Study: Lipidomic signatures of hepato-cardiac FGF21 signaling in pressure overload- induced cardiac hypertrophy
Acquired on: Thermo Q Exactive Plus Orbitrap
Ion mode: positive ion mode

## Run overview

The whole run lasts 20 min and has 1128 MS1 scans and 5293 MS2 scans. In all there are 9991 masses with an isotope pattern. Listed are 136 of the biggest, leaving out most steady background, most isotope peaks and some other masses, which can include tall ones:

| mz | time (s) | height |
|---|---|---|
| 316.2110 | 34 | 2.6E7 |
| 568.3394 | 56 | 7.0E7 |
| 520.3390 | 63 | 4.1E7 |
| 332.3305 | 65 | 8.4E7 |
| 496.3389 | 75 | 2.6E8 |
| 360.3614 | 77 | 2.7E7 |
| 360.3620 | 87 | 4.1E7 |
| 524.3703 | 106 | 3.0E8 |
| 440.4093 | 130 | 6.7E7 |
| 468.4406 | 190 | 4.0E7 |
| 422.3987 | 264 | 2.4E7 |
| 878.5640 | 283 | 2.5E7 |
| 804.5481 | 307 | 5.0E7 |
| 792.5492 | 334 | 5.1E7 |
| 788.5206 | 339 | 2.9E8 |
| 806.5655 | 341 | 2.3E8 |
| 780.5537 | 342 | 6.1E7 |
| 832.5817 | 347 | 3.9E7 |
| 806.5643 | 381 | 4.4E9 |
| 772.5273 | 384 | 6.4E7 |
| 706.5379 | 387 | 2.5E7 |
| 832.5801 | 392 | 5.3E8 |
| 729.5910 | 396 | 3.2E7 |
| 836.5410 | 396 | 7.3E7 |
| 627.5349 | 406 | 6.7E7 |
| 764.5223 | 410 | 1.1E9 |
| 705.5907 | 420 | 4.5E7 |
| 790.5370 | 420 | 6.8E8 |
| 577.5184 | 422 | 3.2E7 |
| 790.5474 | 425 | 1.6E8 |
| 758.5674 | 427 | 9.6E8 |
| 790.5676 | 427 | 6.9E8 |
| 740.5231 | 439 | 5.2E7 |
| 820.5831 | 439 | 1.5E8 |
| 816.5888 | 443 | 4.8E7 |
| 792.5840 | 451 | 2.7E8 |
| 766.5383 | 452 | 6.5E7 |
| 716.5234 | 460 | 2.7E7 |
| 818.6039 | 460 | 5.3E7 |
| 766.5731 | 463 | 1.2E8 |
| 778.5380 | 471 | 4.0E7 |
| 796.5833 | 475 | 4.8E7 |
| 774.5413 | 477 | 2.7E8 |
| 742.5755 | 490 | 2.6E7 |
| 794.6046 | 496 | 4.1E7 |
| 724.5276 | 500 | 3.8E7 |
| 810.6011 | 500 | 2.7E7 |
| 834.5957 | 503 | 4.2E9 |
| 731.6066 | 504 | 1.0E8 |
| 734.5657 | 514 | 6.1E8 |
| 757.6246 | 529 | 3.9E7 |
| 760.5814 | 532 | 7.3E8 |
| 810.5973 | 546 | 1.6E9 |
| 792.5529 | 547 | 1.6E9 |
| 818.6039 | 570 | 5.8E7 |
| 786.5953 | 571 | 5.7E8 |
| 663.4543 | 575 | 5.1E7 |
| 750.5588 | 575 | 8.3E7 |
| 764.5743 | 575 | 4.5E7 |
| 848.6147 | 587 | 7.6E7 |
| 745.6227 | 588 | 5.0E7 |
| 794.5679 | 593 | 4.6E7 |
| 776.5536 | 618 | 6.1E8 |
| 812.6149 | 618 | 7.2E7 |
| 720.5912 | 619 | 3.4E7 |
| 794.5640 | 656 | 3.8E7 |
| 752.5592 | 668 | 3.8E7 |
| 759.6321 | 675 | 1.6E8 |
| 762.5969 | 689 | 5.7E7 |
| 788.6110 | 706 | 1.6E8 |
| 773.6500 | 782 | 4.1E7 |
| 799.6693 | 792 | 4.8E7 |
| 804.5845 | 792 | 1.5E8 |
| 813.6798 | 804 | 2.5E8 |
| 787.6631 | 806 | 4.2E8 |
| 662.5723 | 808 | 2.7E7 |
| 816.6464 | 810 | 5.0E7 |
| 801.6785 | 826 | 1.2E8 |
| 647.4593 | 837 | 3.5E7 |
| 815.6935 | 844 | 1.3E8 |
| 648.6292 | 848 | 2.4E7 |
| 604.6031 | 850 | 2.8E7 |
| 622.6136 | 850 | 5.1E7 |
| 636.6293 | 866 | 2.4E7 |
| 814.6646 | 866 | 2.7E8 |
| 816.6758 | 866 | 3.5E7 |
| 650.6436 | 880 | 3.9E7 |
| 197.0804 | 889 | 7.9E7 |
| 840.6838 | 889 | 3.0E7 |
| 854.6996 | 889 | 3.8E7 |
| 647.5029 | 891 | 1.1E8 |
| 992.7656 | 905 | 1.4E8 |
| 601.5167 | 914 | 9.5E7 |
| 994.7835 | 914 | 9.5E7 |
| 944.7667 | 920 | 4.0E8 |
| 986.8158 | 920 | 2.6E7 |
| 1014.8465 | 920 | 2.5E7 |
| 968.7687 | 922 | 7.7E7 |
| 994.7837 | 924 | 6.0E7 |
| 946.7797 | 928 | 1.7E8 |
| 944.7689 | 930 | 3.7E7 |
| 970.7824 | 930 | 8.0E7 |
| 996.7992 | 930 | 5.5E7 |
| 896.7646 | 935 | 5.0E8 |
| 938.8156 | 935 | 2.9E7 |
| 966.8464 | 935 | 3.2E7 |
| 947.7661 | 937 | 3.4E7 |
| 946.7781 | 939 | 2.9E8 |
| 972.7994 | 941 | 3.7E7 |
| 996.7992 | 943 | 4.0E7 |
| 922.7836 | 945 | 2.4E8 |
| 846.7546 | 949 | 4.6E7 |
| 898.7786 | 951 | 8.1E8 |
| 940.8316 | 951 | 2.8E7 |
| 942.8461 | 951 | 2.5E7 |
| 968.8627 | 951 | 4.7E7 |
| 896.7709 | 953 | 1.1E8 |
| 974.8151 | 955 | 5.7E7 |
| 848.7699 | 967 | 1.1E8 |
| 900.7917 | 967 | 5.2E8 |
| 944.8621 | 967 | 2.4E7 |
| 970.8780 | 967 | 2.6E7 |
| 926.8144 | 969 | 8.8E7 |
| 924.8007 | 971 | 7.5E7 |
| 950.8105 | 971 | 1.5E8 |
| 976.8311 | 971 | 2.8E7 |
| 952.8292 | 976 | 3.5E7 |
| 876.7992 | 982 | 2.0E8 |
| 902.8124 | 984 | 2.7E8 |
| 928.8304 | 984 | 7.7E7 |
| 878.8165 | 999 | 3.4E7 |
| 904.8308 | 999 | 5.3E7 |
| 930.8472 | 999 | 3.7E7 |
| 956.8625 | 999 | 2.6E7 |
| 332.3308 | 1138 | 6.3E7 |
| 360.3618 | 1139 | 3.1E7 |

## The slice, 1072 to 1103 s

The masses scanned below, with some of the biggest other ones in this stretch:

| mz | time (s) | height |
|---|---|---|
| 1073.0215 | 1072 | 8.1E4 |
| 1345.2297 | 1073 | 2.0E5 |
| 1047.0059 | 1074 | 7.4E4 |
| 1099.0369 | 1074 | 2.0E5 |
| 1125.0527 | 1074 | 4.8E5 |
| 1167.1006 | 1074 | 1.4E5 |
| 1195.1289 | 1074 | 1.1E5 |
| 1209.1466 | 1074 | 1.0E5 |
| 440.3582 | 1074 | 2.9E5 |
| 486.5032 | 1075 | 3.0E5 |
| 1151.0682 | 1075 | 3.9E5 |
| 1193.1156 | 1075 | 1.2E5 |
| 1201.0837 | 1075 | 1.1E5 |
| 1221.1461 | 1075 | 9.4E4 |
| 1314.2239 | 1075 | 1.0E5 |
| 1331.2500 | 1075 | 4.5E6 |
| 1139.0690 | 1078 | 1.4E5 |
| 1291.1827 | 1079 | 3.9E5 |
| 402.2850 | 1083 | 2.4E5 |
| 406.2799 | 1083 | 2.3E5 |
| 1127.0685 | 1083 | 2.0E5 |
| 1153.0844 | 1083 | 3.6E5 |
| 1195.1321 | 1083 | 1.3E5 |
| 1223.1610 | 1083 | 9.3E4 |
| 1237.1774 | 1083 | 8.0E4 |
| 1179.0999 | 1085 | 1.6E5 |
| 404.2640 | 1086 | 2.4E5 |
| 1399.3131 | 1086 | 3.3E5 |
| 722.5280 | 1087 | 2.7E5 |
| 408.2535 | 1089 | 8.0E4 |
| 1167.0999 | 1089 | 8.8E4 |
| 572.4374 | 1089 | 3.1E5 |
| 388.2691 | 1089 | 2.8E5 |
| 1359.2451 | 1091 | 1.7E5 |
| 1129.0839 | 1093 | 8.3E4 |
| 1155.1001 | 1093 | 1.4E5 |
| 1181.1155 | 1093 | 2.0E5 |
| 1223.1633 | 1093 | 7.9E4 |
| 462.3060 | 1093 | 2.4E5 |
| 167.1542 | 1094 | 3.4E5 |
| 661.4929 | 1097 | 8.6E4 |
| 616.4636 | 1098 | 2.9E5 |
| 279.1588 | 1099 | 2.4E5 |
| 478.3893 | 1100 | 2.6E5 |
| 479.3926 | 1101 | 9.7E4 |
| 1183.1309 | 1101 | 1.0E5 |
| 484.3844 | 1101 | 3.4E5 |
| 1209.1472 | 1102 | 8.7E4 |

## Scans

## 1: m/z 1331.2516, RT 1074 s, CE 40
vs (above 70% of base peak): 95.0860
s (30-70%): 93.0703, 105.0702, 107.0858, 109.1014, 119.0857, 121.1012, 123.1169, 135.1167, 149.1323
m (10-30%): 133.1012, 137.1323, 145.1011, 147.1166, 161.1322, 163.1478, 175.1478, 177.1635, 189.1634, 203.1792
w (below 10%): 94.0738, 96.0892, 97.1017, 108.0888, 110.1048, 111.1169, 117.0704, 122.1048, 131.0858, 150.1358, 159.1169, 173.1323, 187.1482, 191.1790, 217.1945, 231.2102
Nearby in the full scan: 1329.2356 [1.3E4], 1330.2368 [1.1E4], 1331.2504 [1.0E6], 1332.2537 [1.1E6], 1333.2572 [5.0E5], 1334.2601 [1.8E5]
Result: Small ions: 173.1323 C13H17+, 163.1478 C12H19+, 161.1322 C12H17+, 159.1169 C12H15+, 149.1323 C11H17+, 147.1166 C11H15+, 145.1011 C11H13+, 137.1323 C10H17+, 135.1167 C10H15+, 133.1012 C10H13+, 131.0858 C10H11+, 123.1169 C9H15+, 121.1012 C9H13+, 119.0857 C9H11+, 111.1169 C8H15+, 109.1014 C8H13+, 107.0858 C8H11+, 105.0702 C8H9+, 97.1017 C7H13+, 95.0860 C7H11+, 93.0703 C7H9+. No confident formula. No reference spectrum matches.

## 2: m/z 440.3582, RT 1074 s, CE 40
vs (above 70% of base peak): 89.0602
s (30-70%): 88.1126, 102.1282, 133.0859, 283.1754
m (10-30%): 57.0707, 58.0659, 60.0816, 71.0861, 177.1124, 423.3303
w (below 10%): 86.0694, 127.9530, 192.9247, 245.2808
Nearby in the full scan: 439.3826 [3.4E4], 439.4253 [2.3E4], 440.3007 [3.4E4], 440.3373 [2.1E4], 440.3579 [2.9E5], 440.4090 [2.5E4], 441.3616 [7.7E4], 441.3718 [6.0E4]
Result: Ion formula probably C22H50NO7+. (p = 0.87). Likely class: Organooxygen compounds.
Fragment ions: m/z 423.3303 C22H47O7+ (NH3 lost) | m/z 283.1754 C12H27O7+ | m/z 177.1124 C8H17O4+ | m/z 133.0859 C6H13O3+ | m/z 89.0602 C4H9O2+ | m/z 71.0861 C5H11+ | m/z 57.0707 C4H9+

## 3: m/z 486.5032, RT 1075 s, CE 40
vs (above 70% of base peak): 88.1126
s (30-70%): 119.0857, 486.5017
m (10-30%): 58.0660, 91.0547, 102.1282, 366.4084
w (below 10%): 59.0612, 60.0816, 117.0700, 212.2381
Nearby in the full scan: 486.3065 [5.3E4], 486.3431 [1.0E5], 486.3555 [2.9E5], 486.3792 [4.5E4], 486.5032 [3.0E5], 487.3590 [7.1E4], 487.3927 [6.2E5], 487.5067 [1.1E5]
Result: Candidate ion formulas, none certain: C34H64N+, score 0.87. Under C34H64N+: peaks explained: 366.4084 C25H52N+, 212.2381 C14H30N+, 119.0857 C9H11+, 117.0700 C9H9+, 102.1282 C6H16N+, 91.0547 C7H7+, 88.1126 C5H14N+, 60.0816 C3H10N+, 58.0660 C3H8N+. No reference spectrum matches. The spectrum may be mixed.

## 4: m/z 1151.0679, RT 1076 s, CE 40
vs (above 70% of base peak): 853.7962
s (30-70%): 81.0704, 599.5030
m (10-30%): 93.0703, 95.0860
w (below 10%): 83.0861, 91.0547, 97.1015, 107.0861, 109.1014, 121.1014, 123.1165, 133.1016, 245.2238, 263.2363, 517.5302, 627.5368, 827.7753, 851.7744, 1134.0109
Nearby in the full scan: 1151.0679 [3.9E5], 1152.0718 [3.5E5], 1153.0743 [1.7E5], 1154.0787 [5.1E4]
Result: Ion formula probably C75H140NO6+. (p = 0.68).
Fragment ions: m/z 853.7962 C56H103NO4+• | m/z 263.2363 C18H31O+ | m/z 133.1016 C10H13+ | m/z 123.1165 C9H15+ | m/z 121.1014 C9H13+ | m/z 109.1014 C8H13+ | m/z 107.0861 C8H11+ | m/z 97.1015 C7H13+ | m/z 95.0860 C7H11+ | m/z 93.0703 C7H9+ | m/z 91.0547 C7H7+ | m/z 83.0861 C6H11+ | m/z 81.0704 C6H9+

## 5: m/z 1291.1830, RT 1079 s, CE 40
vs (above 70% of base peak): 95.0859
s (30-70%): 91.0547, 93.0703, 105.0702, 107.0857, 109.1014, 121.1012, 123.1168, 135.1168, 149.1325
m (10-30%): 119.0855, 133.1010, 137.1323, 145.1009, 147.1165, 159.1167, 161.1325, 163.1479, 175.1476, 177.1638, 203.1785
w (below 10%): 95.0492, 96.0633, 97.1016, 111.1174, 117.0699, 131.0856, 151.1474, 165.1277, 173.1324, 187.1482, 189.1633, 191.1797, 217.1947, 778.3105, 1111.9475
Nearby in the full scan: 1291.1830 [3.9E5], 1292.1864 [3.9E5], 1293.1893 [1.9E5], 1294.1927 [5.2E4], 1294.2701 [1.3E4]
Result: Small ions: 173.1324 C13H17+, 163.1479 C12H19+, 161.1325 C12H17+, 159.1167 C12H15+, 149.1325 C11H17+, 147.1165 C11H15+, 145.1009 C11H13+, 137.1323 C10H17+, 135.1168 C10H15+, 133.1010 C10H13+, 131.0856 C10H11+, 123.1168 C9H15+, 121.1012 C9H13+, 119.0855 C9H11+, 117.0699 C9H9+, 109.1014 C8H13+, 107.0857 C8H11+, 105.0702 C8H9+, 97.1016 C7H13+, 95.0859 C7H11+, 93.0703 C7H9+, 91.0547 C7H7+. Commonly read as 91.0547 (benzyl or tropylium), though other structures fit. No confident formula. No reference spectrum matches.

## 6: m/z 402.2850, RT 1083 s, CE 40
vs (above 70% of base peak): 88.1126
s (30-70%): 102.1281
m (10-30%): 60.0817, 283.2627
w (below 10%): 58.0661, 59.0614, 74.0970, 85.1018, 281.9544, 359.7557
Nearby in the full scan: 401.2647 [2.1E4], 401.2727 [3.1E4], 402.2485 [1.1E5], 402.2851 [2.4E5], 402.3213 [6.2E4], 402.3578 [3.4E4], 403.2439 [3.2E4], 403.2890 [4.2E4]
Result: Ion formula probably C21H40NO6+. (p = 0.72) The spectrum may be mixed.
Fragment ions: m/z 283.2627 C18H35O2+ | m/z 102.1281 C6H16N+ | m/z 88.1126 C5H14N+ | m/z 85.1018 C6H13+ | m/z 74.0970 C4H12N+ | m/z 60.0817 C3H10N+ | m/z 58.0661 C3H8N+

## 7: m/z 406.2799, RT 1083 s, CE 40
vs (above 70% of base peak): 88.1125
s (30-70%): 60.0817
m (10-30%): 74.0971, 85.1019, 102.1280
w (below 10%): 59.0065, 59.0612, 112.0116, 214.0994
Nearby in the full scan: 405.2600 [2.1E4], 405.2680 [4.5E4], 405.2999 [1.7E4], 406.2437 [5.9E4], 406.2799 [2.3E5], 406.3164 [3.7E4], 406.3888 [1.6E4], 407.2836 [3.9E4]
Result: Small ions: 102.1280 C6H16N+, 88.1125 C5H14N+, 85.1019 C6H13+, 74.0971 C4H12N+, 60.0817 C3H10N+. Candidate ion formulas, none certain: C20H40NO7+, score 0.77. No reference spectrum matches.

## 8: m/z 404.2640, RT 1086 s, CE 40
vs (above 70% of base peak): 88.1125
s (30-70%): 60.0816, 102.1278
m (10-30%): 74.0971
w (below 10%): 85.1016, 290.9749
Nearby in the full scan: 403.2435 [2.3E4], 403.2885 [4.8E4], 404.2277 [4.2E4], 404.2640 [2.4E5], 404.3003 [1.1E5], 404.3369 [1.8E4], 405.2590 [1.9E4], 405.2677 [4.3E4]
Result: Small ions: 102.1278 C6H16N+, 88.1125 C5H14N+, 85.1016 C6H13+, 74.0971 C4H12N+, 60.0816 C3H10N+. Candidate ion formulas, none certain: C20H38NO7+, score 0.86. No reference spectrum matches.

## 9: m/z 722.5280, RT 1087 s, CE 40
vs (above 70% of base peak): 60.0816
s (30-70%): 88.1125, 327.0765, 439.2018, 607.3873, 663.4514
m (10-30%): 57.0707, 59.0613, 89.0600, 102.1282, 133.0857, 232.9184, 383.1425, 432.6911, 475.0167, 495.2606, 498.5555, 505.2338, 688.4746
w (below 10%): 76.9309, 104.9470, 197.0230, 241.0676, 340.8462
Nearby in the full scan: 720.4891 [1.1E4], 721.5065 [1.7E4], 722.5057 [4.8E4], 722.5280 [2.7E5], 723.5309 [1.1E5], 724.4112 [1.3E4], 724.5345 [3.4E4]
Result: Small ions: 102.1282 C6H16N+, 89.0600 C4H9O2+, 88.1125 C5H14N+, 60.0816 C3H10N+, 59.0613 C2H7N2+, 57.0707 C4H9+. Commonly read as 89.0600 (polyethylene glycol unit), though other structures fit. No confident formula. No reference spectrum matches.

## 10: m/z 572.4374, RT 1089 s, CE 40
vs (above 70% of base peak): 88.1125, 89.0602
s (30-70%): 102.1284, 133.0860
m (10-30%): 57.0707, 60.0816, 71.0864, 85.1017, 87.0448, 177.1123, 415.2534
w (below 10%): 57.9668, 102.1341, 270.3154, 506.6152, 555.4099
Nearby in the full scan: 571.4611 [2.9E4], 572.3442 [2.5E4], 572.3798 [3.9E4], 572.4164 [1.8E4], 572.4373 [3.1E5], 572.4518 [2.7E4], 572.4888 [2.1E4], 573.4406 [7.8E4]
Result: Composition C28H62NO10+; not identified further. (p = 0.98). Likely class: Organooxygen compounds. A better scan would help confirm this.
Fragment ions: m/z 555.4099 C28H59O10+ (NH3 lost) | m/z 415.2534 C18H39O10+ | m/z 270.3154 C18H40N+ | m/z 177.1123 C8H17O4+ | m/z 133.0860 C6H13O3+ | m/z 89.0602 C4H9O2+ | m/z 87.0448 C4H7O2+ | m/z 85.1017 C6H13+ | m/z 71.0864 C5H11+ | m/z 57.0707 C4H9+

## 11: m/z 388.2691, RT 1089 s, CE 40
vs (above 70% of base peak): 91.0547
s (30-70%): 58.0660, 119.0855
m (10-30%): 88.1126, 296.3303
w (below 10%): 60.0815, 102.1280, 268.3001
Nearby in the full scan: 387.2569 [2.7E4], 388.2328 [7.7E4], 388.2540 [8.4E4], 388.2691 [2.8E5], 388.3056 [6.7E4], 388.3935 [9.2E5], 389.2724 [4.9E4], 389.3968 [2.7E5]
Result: Candidate ion formulas, none certain: C20H38NO6+, score 0.83; C21H42NOS2+, score 0.09. Under C20H38NO6+: assigned product ions: 119.0855 C9H11+, 102.1280 C6H16N+, 91.0547 C7H7+, 88.1126 C5H14N+, 60.0815 C3H10N+, 58.0660 C3H8N+. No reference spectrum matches. The spectrum may be mixed.

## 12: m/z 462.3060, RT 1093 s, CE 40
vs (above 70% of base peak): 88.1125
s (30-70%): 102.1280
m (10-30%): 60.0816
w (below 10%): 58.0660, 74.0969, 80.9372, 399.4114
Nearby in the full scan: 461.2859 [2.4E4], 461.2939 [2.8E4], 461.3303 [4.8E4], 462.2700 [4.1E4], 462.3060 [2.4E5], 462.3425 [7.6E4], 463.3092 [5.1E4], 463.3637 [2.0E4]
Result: Small ions: 102.1280 C6H16N+, 88.1125 C5H14N+, 74.0969 C4H12N+, 60.0816 C3H10N+, 58.0660 C3H8N+. Candidate ion formulas, none certain: C23H44NO8+, score 0.70. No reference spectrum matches.

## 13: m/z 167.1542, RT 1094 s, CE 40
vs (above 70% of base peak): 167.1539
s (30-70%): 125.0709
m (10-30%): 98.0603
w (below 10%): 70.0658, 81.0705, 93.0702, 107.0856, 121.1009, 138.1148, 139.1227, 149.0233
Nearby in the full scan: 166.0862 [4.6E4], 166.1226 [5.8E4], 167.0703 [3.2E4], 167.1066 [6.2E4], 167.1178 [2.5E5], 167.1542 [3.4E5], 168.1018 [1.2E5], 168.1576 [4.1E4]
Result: Ion formula probably C10H19N2+. The spectrum may be mixed.

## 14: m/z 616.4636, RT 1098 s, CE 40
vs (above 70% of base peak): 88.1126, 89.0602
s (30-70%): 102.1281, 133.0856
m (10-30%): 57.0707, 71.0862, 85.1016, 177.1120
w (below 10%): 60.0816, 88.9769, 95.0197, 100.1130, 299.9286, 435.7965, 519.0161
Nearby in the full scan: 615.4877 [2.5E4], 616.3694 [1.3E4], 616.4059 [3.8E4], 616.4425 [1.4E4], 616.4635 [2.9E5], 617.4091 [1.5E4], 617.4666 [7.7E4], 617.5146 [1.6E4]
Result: Ion formula probably C30H66NO11+. (p = 0.77).
Fragment ions: m/z 177.1120 C8H17O4+ | m/z 133.0856 C6H13O3+ | m/z 89.0602 C4H9O2+ | m/z 85.1016 C6H13+ | m/z 71.0862 C5H11+ | m/z 57.0707 C4H9+

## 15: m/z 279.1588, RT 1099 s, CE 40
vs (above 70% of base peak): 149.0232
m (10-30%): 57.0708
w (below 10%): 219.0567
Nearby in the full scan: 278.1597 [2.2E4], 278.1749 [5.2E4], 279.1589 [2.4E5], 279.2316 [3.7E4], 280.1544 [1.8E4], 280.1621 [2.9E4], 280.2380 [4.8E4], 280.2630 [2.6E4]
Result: [M+H]+ of C16H22O4; probably Dibutyl phthalate, CCCCOC(=O)c1ccccc1C(=O)OCCCC or a near isomer. (p = 0.81). Likely class: Benzene and substituted derivatives.
Fragment ions: m/z 149.0232 C8H5O3+ | m/z 57.0708 C4H9+

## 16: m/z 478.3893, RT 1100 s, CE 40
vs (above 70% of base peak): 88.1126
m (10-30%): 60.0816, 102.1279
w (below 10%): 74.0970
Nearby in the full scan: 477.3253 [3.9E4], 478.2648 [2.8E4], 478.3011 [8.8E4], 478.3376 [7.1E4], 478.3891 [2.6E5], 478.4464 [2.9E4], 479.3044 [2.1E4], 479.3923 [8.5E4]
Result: Ion formula probably C29H52NO4+. (p = 0.71) Likely class: Steroids and steroid derivatives. The spectrum may be mixed.
Fragment ions: m/z 102.1279 C6H16N+ | m/z 88.1126 C5H14N+ | m/z 74.0970 C4H12N+ | m/z 60.0816 C3H10N+

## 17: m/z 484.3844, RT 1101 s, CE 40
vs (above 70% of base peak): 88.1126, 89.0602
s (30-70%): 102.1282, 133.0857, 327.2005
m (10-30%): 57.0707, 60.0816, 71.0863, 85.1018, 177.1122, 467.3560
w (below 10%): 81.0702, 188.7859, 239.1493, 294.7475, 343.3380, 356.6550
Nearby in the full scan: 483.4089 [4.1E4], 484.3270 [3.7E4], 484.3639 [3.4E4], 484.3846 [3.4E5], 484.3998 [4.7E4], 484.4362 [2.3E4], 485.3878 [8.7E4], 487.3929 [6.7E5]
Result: Ion formula probably C24H54NO8+. (p = 0.85). Likely class: Organooxygen compounds.
Fragment ions: m/z 327.2005 C14H31O8+ | m/z 239.1493 C10H23O6+ | m/z 177.1122 C8H17O4+ | m/z 133.0857 C6H13O3+ | m/z 89.0602 C4H9O2+ | m/z 85.1018 C6H13+ | m/z 81.0702 C6H9+ | m/z 71.0863 C5H11+ | m/z 57.0707 C4H9+

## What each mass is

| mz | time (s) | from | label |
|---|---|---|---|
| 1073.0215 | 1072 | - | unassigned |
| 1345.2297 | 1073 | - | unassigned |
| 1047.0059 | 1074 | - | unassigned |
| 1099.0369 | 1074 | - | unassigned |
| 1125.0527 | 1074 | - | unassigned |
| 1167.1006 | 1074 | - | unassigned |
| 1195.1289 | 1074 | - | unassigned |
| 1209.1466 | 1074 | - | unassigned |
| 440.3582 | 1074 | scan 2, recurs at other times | tentatively C22H50NO7+ (perhaps background, or a peak's tail) |
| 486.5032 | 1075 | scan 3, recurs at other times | unassigned (perhaps background, or a peak's tail) |
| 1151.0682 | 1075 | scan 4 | tentatively C75H140NO6+ |
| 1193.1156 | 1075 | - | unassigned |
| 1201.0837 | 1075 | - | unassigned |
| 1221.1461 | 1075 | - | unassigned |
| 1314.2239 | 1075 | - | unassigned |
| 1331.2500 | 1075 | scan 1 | unassigned |
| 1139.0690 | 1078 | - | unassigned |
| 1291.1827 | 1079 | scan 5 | unassigned |
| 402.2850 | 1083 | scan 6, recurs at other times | tentatively C21H40NO6+ (the spectrum may be mixed) (perhaps background, or a peak's tail) |
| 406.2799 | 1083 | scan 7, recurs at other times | unassigned (perhaps background, or a peak's tail) |
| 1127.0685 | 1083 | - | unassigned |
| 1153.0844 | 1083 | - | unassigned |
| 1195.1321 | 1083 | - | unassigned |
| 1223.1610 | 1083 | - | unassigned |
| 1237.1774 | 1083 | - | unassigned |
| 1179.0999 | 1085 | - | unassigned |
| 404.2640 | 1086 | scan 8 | unassigned |
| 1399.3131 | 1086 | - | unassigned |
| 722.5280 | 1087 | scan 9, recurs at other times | unassigned (perhaps background, or a peak's tail) |
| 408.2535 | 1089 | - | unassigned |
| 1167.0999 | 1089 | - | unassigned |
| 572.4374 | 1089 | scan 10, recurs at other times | probably C28H62NO10+ (perhaps background, or a peak's tail) |
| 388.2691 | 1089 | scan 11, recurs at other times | unassigned (perhaps background, or a peak's tail) |
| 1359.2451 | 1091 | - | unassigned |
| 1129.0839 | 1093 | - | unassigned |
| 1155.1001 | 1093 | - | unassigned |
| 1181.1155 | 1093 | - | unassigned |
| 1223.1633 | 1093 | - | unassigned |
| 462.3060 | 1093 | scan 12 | unassigned |
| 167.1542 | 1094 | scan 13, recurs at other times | tentatively C10H19N2+ (the spectrum may be mixed) (perhaps background, or a peak's tail) |
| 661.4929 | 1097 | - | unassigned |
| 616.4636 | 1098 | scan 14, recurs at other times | tentatively C30H66NO11+ (perhaps background, or a peak's tail) |
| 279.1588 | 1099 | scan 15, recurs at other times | likely Dibutyl phthalate or an isomer, C16H22O4 [M+H]+, usually a lab contaminant (perhaps background, or a peak's tail) |
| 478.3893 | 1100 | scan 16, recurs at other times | tentatively C29H52NO4+ (the spectrum may be mixed) (perhaps background, or a peak's tail) |
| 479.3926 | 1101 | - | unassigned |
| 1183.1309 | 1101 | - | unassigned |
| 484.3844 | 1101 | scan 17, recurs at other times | tentatively C24H54NO8+ (perhaps background, or a peak's tail) |
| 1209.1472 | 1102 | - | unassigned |